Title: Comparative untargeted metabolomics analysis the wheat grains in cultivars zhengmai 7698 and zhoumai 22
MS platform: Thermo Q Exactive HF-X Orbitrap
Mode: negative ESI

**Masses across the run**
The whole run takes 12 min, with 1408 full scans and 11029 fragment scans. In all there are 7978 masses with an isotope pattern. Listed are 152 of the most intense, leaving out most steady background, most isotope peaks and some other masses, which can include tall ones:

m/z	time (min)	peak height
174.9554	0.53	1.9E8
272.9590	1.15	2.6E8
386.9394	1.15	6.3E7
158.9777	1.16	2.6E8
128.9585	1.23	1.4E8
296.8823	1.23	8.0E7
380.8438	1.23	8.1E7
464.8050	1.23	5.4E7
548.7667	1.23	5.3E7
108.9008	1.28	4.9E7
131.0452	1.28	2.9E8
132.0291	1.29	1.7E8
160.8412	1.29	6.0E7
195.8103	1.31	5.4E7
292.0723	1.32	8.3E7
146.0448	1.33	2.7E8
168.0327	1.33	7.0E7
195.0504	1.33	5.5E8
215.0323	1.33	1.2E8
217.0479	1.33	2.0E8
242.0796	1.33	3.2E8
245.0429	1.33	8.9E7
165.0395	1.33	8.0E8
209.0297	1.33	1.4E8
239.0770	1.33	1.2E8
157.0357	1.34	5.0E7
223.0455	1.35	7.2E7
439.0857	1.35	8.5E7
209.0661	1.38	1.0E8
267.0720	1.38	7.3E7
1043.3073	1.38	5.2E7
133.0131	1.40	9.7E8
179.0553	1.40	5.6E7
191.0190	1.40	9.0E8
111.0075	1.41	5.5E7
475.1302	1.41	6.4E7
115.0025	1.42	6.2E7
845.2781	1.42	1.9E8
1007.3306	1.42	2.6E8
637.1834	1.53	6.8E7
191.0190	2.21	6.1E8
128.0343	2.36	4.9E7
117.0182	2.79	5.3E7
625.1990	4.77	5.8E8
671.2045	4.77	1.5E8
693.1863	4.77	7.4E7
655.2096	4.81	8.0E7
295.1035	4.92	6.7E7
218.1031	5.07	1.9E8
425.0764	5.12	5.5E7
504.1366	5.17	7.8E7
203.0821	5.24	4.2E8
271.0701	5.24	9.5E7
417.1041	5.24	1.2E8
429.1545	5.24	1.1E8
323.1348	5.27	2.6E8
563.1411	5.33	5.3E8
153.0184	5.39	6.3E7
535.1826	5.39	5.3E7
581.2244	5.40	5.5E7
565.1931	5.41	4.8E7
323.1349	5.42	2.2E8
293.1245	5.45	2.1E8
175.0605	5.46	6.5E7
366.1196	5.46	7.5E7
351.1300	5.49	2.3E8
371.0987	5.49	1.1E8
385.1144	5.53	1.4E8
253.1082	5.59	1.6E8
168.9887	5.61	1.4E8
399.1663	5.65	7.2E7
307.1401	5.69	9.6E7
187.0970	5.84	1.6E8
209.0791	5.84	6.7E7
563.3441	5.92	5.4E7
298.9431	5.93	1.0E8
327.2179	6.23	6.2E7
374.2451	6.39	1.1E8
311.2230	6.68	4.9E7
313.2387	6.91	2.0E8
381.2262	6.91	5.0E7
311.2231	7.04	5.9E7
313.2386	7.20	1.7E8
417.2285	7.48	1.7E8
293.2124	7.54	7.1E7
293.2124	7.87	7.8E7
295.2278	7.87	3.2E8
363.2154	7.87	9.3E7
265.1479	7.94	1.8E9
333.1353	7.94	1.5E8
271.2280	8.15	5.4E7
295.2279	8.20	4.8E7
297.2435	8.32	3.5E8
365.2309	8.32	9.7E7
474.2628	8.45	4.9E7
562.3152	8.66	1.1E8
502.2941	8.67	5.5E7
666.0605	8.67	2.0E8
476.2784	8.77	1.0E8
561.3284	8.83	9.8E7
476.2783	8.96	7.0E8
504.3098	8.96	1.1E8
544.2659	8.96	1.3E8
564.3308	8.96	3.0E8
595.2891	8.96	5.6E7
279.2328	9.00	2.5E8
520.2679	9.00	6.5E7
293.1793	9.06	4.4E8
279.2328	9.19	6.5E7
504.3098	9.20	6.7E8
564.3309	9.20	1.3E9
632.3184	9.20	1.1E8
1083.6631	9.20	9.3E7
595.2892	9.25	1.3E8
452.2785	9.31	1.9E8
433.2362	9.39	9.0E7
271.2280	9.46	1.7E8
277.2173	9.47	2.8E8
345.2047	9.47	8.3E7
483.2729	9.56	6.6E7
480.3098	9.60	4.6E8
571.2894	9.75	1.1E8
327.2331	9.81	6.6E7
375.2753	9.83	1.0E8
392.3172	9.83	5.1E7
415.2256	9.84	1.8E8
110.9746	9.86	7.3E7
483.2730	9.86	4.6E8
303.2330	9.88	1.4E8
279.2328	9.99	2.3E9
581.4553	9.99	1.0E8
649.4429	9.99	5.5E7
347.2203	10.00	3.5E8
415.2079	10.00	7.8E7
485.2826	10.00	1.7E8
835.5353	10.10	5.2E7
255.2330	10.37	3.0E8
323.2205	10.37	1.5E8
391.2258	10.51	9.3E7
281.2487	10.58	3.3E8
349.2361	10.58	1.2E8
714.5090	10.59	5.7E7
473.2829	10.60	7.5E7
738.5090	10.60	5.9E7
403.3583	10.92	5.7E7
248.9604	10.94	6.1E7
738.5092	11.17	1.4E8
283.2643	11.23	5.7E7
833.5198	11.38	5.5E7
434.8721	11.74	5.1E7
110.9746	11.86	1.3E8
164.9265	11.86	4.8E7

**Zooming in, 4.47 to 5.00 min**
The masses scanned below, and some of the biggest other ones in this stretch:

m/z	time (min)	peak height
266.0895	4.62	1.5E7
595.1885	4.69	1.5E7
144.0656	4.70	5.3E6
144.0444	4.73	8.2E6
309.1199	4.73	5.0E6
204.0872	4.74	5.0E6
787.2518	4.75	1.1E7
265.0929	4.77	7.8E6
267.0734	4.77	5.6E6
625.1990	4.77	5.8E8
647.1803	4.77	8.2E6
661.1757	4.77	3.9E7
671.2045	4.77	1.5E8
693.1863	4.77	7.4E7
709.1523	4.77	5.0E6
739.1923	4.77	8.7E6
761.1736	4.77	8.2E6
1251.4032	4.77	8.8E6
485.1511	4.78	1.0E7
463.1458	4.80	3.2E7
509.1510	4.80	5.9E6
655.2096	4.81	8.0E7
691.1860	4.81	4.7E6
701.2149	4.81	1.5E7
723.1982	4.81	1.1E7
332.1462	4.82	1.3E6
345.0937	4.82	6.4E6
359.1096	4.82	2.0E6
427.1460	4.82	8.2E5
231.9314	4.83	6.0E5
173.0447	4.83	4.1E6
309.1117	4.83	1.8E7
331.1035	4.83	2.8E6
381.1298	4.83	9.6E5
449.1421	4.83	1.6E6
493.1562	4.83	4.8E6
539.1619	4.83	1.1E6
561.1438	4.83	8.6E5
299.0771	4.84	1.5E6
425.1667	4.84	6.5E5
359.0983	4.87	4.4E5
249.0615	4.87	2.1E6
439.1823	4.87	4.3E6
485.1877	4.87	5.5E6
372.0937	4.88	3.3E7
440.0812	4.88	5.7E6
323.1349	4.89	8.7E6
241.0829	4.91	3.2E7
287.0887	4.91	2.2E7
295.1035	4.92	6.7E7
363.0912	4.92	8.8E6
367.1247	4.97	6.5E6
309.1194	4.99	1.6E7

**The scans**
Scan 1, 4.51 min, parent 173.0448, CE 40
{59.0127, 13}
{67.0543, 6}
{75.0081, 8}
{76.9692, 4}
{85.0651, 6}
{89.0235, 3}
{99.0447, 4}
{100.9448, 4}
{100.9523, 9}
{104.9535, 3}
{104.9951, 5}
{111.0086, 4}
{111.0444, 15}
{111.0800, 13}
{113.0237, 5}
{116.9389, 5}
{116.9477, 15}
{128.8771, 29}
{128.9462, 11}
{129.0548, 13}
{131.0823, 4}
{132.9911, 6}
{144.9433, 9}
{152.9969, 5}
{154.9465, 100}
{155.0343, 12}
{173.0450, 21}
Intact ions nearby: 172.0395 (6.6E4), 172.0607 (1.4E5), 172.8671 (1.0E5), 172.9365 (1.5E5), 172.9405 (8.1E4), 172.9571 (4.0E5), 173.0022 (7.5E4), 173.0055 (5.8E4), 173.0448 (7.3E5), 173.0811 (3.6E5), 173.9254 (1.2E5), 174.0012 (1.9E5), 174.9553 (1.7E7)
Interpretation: Ion formula probably C7H9O5-. Some main peaks are unassigned, so the spectrum may be mixed. The spectrum may be mixed.

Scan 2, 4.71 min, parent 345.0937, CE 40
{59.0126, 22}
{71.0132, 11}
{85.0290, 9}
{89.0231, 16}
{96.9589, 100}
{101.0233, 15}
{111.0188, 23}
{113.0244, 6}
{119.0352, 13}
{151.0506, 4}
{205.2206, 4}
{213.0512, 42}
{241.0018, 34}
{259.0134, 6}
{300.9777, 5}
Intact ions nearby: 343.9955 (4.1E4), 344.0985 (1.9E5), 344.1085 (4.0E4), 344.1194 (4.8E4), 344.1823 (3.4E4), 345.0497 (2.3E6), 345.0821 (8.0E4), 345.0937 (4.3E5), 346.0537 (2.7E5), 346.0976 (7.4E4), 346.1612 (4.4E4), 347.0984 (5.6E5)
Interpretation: Ion formula probably C13H17N2O9-. A better scan would help confirm this. The spectrum may be mixed.

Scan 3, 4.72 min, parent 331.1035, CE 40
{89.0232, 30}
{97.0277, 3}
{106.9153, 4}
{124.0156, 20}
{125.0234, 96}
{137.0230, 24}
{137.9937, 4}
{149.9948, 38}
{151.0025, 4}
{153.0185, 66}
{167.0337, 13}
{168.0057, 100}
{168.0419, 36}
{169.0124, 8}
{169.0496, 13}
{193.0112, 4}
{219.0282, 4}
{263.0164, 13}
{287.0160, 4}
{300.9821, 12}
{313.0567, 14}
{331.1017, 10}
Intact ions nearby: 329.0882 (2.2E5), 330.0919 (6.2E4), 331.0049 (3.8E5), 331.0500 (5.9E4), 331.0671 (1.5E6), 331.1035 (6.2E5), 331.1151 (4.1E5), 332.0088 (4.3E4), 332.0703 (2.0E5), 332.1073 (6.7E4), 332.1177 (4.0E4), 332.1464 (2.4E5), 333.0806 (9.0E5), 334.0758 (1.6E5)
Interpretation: C14H19O9-; most likely C14H20O9 as [M-H]-. No structure assigned. The spectrum may be mixed.
Fragment ions: m/z 331.1017 C14H19O9- precursor; m/z 219.0282 C11H7O5-; m/z 169.0496 C8H9O4-; m/z 169.0124 C7H5O5-; m/z 168.0419 C8H8O4-•; m/z 168.0057 C7H4O5-•; m/z 167.0337 C8H7O4-; m/z 153.0185 C7H5O4-; m/z 137.0230 C7H5O3-; m/z 125.0234 C6H5O3-; m/z 124.0156 C6H4O3-•; m/z 89.0232 C3H5O3-

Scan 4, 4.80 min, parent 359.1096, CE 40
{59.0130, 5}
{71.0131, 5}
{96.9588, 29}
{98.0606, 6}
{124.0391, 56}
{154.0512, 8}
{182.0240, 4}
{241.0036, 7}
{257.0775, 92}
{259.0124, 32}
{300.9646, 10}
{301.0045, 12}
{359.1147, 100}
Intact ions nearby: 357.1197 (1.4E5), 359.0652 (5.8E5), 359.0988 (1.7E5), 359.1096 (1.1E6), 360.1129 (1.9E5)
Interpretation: Unknown.

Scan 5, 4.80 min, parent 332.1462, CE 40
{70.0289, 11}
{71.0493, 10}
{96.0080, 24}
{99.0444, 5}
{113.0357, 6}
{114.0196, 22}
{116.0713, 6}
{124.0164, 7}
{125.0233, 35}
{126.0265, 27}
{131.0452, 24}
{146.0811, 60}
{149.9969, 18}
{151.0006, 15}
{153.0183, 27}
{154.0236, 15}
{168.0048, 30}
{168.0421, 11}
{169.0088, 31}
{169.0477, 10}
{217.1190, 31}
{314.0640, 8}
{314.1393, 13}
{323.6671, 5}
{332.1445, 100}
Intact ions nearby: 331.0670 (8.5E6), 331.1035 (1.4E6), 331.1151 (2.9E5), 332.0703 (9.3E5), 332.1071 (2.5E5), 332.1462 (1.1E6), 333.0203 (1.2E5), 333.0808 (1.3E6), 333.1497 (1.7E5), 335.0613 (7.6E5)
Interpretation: Formula candidates: C13H22N3O7- 0.95. If right, neutral C13H23N3O7, [M-H]-. If C13H22N3O7-: fragment formulas: 169.0088 C2H5N2O7-, 153.0183 C7H5O4-, 146.0811 C6H12NO3-, 131.0452 C4H7N2O3-, 125.0233 C6H5O3-, 116.0713 C5H10NO2-, 114.0196 C4H4NO3-, 113.0357 C4H5N2O2-, 99.0444 C5H7O2-, 96.0080 C4H2NO2-, 71.0493 C4H7O-, 70.0289 C3H4NO-. The spectrum may be mixed.

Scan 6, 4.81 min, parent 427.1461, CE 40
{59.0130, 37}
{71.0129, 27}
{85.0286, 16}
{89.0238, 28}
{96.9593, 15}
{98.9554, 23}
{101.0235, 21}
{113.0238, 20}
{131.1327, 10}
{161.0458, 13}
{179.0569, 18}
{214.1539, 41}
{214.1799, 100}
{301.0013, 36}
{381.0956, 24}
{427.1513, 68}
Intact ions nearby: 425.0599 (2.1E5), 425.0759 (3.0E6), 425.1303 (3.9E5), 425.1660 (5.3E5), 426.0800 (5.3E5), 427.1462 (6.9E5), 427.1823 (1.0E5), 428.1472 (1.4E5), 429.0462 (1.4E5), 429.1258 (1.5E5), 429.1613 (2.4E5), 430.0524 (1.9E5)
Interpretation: No annotation.

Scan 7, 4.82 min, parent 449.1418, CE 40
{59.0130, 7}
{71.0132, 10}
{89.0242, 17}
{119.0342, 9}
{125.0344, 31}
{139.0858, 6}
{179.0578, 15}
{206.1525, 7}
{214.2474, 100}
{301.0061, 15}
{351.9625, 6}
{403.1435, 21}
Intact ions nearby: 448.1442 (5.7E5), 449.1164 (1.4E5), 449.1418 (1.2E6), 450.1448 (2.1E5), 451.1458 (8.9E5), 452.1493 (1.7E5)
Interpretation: Neutral losses: C12H20O10 to 125.0344.

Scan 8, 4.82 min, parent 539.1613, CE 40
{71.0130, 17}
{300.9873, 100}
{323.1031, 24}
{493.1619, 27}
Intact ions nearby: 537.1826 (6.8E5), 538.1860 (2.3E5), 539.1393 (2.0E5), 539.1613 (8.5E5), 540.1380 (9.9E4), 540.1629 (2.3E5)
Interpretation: Ion formula probably C21H31O16-. This ion alone may not settle the call.
Fragment ions: m/z 71.0130 C3H3O2-

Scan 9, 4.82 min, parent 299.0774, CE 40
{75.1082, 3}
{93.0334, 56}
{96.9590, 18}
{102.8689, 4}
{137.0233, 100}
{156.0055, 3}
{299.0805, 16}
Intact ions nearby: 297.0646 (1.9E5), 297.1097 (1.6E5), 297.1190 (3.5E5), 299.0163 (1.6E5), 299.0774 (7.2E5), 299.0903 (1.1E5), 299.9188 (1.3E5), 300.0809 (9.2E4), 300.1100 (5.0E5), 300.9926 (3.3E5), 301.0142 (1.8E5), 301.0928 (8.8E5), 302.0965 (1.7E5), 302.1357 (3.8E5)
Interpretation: C13H15O8-; most likely C13H16O8 as [M-H]-. No structure assigned.
Fragment ions: m/z 137.0233 C7H5O3-; m/z 93.0334 C6H5O-

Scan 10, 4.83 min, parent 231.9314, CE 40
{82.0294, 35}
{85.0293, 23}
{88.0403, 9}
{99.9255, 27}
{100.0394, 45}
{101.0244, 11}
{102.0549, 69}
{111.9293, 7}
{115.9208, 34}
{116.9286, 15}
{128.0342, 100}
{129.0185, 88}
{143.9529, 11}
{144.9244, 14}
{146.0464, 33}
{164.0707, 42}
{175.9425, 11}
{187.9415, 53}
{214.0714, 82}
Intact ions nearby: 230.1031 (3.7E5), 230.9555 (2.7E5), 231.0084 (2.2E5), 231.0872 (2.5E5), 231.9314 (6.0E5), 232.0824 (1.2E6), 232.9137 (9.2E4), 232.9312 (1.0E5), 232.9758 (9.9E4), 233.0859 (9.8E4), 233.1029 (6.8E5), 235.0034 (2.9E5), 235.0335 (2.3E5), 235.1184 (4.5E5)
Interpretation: Likely inorganic or metal-containing ion. A better scan would help confirm this. The spectrum may be mixed.

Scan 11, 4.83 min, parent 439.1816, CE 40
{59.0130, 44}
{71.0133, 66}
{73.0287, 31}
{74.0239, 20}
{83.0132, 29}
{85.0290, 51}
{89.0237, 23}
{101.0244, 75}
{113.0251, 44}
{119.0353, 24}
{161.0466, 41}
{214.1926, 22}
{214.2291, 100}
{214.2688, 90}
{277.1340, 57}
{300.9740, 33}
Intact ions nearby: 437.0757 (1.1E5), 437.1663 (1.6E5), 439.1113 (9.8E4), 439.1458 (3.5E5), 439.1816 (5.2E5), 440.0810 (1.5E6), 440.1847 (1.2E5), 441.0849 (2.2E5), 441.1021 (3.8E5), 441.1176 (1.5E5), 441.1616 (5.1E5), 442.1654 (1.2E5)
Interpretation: No annotation.

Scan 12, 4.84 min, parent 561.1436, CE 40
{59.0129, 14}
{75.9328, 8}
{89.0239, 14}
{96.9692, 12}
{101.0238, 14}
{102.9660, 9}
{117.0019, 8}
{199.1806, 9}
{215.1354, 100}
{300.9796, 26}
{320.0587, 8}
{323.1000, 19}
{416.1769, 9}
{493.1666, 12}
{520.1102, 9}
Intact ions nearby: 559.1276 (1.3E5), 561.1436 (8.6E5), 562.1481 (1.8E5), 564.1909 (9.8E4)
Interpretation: Comes out with scan 8, and together they fit one molecule, C20H30O14, as [M+HCOO]- there and [M-H+HCOONa]- here. The ion is then C21H30NaO16-.

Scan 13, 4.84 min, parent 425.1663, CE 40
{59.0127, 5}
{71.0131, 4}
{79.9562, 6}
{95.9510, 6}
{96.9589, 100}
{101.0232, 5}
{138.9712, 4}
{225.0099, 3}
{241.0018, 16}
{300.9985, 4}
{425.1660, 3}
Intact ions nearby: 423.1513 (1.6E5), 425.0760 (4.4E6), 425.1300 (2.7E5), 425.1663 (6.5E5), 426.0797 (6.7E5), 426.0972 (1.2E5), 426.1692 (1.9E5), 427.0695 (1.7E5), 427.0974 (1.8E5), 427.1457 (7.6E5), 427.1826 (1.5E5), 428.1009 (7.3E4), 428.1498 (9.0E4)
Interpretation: Ion formula probably C17H29O12-. This ion alone may not settle the call. Some main peaks are unassigned, so the spectrum may be mixed. The spectrum may be mixed.

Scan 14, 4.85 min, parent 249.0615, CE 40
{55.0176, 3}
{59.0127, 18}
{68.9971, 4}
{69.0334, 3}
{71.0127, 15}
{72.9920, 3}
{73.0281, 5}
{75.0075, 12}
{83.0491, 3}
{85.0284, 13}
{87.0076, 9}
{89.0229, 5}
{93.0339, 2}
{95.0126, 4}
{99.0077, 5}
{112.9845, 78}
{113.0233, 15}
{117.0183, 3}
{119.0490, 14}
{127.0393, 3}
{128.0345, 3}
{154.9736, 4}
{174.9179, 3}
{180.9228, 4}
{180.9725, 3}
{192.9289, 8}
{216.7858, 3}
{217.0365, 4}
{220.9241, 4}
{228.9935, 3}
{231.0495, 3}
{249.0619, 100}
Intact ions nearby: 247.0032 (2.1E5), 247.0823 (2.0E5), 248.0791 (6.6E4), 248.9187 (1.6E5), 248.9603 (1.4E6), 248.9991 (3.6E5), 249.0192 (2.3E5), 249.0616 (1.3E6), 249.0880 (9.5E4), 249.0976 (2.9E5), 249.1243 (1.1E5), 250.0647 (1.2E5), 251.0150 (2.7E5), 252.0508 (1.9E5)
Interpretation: Unknown. The spectrum may be mixed.

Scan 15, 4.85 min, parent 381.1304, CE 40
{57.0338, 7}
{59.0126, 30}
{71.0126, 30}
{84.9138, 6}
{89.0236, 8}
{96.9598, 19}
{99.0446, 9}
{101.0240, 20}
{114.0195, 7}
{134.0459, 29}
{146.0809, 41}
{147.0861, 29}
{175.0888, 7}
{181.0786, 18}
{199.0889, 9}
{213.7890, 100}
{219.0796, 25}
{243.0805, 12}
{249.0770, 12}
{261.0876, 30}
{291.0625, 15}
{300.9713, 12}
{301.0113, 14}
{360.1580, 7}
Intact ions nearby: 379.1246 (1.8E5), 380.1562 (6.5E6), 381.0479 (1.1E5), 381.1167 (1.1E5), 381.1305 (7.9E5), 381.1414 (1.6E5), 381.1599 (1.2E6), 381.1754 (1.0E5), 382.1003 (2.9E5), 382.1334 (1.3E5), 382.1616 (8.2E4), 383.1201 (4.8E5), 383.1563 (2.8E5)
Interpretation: Unknown. The spectrum may be mixed.

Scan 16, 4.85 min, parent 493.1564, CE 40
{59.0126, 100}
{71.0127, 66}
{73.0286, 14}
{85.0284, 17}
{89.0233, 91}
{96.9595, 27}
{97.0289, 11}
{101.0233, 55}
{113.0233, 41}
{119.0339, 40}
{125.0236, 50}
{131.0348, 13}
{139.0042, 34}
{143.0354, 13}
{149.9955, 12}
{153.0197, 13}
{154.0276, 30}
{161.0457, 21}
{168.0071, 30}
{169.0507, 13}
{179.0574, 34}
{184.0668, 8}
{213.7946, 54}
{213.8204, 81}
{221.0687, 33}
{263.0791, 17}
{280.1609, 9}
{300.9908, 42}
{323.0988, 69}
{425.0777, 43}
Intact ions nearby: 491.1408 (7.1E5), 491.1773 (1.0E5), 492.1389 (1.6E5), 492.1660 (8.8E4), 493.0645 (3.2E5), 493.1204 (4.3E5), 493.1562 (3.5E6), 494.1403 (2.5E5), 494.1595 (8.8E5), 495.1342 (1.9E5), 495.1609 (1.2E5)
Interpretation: Comes out with scan 8, and together they fit one molecule, C20H30O14, as [M+HCOO]- there and [M-H]- here. The ion is then C20H29O14-.

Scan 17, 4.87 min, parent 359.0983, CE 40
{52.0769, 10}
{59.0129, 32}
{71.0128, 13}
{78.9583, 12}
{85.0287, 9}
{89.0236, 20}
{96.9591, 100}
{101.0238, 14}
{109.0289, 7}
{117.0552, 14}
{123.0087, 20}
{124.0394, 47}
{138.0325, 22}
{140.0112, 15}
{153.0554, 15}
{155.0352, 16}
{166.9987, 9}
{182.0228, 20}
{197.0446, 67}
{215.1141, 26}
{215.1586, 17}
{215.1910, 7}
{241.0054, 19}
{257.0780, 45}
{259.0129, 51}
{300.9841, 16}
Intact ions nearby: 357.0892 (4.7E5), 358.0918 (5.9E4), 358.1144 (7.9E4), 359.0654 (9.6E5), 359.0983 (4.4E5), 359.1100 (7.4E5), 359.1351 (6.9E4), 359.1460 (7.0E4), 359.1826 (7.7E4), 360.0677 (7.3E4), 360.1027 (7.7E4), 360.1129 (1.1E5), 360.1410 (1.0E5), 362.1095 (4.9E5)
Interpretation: The ion is C15H19O10-. The spectrum may be mixed.

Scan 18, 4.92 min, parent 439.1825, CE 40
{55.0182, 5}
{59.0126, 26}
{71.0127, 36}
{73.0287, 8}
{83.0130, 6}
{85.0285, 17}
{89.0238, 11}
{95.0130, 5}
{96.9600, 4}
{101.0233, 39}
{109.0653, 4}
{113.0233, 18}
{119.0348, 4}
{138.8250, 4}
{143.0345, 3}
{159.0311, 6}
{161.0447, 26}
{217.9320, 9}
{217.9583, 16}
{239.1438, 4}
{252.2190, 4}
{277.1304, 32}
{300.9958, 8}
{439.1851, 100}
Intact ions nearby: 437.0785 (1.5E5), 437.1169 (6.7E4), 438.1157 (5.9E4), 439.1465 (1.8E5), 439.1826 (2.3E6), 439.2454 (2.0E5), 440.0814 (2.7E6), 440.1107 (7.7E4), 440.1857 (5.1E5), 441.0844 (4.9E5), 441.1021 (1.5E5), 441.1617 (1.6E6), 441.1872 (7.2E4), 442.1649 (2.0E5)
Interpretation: No annotation.

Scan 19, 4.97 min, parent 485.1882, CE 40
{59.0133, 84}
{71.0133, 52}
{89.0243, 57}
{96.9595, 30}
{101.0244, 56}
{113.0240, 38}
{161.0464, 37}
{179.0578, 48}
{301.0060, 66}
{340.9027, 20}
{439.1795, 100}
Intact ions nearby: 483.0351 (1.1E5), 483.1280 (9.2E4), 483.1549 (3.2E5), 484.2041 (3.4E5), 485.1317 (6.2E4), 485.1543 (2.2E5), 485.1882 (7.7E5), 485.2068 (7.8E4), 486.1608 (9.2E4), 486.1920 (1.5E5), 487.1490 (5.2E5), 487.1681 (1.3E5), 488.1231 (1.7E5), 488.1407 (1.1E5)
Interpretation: The ion is C19H33O14-.
Fragment ions: m/z 439.1795 C18H31O12-; m/z 113.0240 C5H5O3-; m/z 101.0244 C4H5O3-; m/z 89.0243 C3H5O3-; m/z 71.0133 C3H3O2-; m/z 59.0133 C2H3O2-

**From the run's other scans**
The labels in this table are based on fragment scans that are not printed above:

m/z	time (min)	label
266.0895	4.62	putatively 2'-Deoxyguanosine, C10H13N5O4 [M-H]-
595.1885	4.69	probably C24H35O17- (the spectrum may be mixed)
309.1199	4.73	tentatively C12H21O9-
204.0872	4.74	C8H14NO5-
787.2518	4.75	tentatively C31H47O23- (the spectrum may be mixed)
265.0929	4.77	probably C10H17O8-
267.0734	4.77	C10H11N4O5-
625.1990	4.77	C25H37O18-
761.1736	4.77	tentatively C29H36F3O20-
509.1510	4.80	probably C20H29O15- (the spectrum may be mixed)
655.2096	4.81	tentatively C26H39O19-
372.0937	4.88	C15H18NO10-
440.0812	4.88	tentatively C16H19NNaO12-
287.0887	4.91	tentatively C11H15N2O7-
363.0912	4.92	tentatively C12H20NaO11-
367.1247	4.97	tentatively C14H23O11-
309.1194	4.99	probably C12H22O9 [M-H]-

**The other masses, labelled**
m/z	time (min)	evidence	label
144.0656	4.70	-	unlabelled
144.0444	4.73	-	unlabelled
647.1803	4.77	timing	probably [M+Na-2H]- of the molecule that gives 625.1990 (C25H38O18)
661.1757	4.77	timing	probably [M+Cl]- of the molecule that gives 625.1990 (C25H38O18)
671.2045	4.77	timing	probably [M+HCOO]- of the molecule that gives 625.1990 (C25H38O18)
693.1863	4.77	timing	probably [M-H+HCOONa]- of the molecule that gives 625.1990 (C25H38O18)
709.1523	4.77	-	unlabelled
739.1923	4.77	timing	probably [M+CF3COO]- of the molecule that gives 625.1990 (C25H38O18)
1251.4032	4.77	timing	probably [2M-H]- of the molecule that gives 625.1990 (C25H38O18)
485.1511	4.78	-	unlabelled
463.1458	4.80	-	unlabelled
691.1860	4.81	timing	probably [M+Cl]- of the molecule that gives 655.2096 (tentatively C26H40O19)
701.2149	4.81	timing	probably [M+HCOO]- of the molecule that gives 655.2096 (tentatively C26H40O19)
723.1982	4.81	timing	probably [M-H+HCOONa]- of the molecule that gives 655.2096 (tentatively C26H40O19)
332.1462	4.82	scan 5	unlabelled
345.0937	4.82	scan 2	tentatively C13H17N2O9- (the spectrum may be mixed)
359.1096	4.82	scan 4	unlabelled
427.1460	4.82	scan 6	unlabelled
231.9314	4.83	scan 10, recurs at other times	probably an inorganic or metal-containing ion (perhaps background, or a peak's tail)
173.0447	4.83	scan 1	tentatively C7H9O5- (the spectrum may be mixed)
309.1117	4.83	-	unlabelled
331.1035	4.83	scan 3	probably C14H20O9 [M-H]- (the spectrum may be mixed)
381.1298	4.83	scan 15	unlabelled
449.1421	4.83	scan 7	unlabelled
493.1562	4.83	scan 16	probably C20H29O14-, which with 539.1619 and 561.1438 fits [M-H]- of C20H30O14
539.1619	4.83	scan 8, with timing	probably [M+HCOO]- of the molecule that gives 493.1562 (C20H30O14)
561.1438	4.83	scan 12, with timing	probably [M-H+HCOONa]- of the molecule that gives 493.1562 (C20H30O14)
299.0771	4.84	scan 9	probably C13H16O8 [M-H]-
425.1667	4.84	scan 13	tentatively C17H29O12- (the spectrum may be mixed)
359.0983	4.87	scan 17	probably C15H19O10- (the spectrum may be mixed)
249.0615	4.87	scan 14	unlabelled
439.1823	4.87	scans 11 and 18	unlabelled
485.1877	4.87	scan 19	C19H33O14-
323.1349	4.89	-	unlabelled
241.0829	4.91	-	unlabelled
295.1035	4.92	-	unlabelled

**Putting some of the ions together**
- At 4.77 min, 7 masses probably come from one molecule, C25H38O18: 625.1990 [M-H]-, 671.2045 [M+HCOO]-, 661.1757 [M+Cl]-, 647.1803 [M+Na-2H]-, 693.1863 [M-H+HCOONa]-, 739.1923 [M+CF3COO]- and 1251.4032 [2M-H]-.
- At 4.81 min, 4 masses probably come from one molecule, C26H40O19: 655.2096 [M-H]-, 701.2149 [M+HCOO]-, 691.1860 [M+Cl]- and 723.1982 [M-H+HCOONa]-.
- At 4.83 min, 3 masses probably come from one molecule, C20H30O14: 493.1562 [M-H]-, 539.1619 [M+HCOO]- and 561.1438 [M-H+HCOONa]-.